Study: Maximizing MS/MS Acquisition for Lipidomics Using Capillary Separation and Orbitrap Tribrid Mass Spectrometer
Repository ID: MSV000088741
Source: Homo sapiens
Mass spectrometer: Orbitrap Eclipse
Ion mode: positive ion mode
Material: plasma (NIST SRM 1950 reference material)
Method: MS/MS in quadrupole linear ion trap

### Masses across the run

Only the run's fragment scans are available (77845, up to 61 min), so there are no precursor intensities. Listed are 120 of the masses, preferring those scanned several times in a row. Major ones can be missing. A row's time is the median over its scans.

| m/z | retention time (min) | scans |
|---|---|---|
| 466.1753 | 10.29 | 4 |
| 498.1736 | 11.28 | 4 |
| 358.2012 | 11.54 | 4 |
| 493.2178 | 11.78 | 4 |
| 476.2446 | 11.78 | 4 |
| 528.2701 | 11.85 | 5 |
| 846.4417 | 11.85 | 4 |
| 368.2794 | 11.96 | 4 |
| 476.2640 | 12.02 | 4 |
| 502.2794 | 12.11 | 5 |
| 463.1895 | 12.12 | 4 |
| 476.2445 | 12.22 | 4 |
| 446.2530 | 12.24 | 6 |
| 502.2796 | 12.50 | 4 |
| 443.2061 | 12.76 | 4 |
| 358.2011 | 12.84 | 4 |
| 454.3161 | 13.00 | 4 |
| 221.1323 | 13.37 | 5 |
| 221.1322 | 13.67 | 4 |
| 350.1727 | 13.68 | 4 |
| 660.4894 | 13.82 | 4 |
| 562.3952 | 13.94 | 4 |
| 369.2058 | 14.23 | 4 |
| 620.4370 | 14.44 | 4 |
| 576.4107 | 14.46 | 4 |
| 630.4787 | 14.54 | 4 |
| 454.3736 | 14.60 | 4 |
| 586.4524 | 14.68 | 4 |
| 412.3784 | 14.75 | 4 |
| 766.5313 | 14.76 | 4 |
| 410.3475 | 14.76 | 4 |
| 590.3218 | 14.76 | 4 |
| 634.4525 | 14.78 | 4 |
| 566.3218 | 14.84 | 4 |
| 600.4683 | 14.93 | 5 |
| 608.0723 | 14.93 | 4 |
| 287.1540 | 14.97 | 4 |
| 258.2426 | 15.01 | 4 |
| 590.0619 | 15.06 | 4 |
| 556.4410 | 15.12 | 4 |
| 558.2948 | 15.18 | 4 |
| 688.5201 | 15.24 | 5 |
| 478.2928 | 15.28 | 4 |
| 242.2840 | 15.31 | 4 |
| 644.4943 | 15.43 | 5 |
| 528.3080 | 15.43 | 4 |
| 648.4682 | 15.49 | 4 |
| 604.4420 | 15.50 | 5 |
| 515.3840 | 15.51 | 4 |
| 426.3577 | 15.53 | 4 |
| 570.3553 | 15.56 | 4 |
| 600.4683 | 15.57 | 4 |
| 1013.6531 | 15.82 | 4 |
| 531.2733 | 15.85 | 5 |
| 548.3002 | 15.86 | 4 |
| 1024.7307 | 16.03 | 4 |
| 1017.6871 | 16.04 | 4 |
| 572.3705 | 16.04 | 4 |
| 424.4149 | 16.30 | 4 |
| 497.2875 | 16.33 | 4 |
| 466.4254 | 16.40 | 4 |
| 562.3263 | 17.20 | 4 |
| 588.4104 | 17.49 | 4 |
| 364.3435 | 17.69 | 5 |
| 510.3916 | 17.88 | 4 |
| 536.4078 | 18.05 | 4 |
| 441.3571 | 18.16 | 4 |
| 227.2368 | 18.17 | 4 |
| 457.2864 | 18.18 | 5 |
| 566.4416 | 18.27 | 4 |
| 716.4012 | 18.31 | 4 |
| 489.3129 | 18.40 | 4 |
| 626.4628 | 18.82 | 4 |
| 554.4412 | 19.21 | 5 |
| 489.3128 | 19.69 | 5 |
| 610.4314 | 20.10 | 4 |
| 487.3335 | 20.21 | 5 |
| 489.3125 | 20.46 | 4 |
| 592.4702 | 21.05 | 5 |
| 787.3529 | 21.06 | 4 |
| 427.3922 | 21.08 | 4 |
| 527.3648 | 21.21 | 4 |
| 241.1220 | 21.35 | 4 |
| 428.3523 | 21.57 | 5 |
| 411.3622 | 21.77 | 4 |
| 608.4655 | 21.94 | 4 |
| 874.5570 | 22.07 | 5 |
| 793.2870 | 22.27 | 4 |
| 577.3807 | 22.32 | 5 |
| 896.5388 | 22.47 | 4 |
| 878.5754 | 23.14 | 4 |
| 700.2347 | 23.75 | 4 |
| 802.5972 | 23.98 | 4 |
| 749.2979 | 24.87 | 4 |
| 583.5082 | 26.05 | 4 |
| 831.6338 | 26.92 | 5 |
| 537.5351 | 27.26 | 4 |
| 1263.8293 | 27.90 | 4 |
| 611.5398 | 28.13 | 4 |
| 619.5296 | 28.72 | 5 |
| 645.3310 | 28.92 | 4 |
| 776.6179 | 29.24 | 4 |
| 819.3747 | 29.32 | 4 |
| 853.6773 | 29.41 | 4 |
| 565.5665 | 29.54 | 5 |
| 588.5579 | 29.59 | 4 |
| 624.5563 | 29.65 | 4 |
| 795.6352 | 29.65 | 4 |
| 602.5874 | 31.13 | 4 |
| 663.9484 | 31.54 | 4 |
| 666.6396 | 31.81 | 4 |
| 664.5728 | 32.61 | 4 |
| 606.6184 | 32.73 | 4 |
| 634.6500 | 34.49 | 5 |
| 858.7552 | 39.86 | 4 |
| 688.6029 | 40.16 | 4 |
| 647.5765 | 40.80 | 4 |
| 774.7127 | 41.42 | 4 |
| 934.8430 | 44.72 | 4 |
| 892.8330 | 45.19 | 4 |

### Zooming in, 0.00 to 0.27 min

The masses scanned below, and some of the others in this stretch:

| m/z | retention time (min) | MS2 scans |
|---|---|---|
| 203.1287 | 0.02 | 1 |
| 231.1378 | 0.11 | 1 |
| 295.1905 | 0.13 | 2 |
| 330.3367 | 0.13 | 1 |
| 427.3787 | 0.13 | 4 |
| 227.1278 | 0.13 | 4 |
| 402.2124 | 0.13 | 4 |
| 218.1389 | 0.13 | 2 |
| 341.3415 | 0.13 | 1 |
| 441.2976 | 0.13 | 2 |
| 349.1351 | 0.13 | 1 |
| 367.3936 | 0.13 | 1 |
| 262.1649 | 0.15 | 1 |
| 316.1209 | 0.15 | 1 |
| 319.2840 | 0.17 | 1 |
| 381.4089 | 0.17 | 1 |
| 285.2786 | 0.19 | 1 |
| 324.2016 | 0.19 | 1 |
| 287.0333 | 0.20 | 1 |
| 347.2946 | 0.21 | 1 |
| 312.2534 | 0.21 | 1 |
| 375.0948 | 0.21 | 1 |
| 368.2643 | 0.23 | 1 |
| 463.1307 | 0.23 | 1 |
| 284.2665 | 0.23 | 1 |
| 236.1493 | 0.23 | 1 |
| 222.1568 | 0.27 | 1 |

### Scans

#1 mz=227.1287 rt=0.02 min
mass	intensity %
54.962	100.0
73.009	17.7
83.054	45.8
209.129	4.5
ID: Tentative composition C12H19O4+. This scan alone may not settle the call. Some main peaks are unassigned, so the spectrum may be mixed.

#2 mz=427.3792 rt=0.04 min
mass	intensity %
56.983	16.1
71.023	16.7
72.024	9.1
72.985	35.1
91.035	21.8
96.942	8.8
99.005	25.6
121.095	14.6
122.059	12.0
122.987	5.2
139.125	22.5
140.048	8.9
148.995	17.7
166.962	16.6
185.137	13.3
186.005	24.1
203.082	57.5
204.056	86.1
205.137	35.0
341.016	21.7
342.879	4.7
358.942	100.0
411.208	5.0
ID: Tentative composition C26H51O4+. This scan alone may not settle the call. Some main peaks are unassigned, so the spectrum may be mixed.

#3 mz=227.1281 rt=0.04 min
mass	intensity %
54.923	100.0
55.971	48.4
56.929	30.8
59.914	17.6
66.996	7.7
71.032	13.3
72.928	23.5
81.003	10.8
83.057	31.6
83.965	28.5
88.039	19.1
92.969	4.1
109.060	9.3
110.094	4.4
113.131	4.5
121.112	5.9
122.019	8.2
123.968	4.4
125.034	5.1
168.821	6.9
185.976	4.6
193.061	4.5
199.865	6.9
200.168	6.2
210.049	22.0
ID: Composition C12H19O4+; not identified further. This scan alone may not settle the call. Some main peaks are unassigned, so the spectrum may be mixed.

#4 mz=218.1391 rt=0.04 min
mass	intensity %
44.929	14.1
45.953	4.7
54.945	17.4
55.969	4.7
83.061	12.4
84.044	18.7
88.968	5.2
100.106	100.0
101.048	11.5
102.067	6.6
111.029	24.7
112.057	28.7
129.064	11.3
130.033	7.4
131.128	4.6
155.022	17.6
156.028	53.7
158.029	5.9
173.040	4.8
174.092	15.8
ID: Tentative composition C10H20NO4+. This scan alone may not settle the call. Some main peaks are unassigned, so the spectrum may be mixed.

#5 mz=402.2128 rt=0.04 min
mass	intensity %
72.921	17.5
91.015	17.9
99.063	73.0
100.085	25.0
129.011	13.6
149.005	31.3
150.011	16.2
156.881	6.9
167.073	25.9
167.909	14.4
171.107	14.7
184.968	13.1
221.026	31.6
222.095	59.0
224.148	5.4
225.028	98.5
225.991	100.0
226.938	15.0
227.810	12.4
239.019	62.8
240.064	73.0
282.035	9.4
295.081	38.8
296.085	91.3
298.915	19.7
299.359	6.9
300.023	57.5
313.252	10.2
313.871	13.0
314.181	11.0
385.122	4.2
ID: Reads as siloxane background ion. This scan alone may not settle the call. (p = 0.93)

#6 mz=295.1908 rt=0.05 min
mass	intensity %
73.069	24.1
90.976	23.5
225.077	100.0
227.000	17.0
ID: Reads as siloxane background ion. This scan alone may not settle the call. (p = 0.88)

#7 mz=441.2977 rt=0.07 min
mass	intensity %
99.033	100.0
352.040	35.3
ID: Tentative composition C26H42NaO4+. Another ion of the same compound would help confirm this. Some main peaks are unassigned, so the spectrum may be mixed.

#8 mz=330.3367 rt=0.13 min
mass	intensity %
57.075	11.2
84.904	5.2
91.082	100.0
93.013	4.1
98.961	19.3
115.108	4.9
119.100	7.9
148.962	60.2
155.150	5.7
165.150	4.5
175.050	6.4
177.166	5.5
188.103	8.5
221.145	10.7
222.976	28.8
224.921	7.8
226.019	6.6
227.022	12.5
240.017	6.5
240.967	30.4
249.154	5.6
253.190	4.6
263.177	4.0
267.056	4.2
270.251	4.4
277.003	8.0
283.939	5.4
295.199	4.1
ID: Tentative composition C20H44NO2+. Some main peaks are unassigned, so the spectrum may be mixed.

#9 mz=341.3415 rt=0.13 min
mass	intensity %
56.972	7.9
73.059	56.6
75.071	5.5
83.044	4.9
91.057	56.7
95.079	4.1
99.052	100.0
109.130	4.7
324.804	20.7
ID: Tentative composition C22H45O2+. Some main peaks are unassigned, so the spectrum may be mixed.

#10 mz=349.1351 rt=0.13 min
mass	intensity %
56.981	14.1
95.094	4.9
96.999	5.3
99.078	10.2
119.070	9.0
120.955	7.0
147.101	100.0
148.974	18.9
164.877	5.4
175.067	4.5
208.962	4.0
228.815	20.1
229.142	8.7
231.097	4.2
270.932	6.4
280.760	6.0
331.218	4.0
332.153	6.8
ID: No formula scored well. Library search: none.

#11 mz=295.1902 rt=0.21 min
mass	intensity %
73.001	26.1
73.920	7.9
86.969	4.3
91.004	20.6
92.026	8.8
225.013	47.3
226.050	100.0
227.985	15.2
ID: Reads as siloxane background ion. This scan alone may not settle the call. (p = 0.93)

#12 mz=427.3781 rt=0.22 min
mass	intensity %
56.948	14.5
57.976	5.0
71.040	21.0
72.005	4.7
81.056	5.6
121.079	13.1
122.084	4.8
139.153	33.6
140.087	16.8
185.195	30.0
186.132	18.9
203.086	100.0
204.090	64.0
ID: Tentative composition C26H51O4+. Some main peaks are unassigned, so the spectrum may be mixed.

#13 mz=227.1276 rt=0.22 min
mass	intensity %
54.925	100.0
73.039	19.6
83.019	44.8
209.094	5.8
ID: Composition C12H19O4+; not identified further. This scan alone may not settle the call. Some main peaks are unassigned, so the spectrum may be mixed.

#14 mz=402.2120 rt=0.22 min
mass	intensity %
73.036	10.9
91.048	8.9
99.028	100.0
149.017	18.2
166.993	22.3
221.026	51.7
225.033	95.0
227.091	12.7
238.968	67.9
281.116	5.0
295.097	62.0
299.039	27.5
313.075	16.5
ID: Reads as siloxane background ion. This scan alone may not settle the call. (p = 0.93)

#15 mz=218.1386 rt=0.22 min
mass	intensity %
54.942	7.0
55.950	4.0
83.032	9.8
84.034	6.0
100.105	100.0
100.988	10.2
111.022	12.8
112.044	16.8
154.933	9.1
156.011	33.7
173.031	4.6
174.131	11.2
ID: Tentative composition C10H20NO4+. Some main peaks are unassigned, so the spectrum may be mixed.

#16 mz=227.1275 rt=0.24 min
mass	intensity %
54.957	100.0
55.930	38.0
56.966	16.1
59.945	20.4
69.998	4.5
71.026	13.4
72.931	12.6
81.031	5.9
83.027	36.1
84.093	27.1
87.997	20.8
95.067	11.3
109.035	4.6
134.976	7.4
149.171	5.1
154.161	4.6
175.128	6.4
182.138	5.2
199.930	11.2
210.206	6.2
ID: Composition C12H19O4+; not identified further. This scan alone may not settle the call. Some main peaks are unassigned, so the spectrum may be mixed.

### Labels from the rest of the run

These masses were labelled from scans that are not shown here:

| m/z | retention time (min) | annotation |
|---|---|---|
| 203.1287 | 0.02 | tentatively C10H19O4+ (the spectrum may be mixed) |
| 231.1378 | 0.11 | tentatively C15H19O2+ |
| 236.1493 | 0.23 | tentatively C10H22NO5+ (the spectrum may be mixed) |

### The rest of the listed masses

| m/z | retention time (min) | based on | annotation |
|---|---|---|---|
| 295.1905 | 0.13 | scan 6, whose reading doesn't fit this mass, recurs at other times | unlabelled (perhaps background, or a peak's tail) |
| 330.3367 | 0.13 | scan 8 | tentatively C20H44NO2+ (the spectrum may be mixed) |
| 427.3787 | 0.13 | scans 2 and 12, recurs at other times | tentatively C26H51O4+ (the spectrum may be mixed) (perhaps background, or a peak's tail) |
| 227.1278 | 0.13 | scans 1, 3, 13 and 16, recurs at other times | tentatively C12H19O4+ (the spectrum may be mixed) (perhaps background, or a peak's tail) |
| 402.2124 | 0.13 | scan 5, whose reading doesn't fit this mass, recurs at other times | unlabelled (perhaps background, or a peak's tail) |
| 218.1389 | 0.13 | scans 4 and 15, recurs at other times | tentatively C10H20NO4+ (the spectrum may be mixed) (perhaps background, or a peak's tail) |
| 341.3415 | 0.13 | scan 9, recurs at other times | tentatively C22H45O2+ (the spectrum may be mixed) (perhaps background, or a peak's tail) |
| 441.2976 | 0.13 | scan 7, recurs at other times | tentatively C26H42NaO4+ (the spectrum may be mixed) (perhaps background, or a peak's tail) |
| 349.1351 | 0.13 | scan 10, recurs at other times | unlabelled (perhaps background, or a peak's tail) |
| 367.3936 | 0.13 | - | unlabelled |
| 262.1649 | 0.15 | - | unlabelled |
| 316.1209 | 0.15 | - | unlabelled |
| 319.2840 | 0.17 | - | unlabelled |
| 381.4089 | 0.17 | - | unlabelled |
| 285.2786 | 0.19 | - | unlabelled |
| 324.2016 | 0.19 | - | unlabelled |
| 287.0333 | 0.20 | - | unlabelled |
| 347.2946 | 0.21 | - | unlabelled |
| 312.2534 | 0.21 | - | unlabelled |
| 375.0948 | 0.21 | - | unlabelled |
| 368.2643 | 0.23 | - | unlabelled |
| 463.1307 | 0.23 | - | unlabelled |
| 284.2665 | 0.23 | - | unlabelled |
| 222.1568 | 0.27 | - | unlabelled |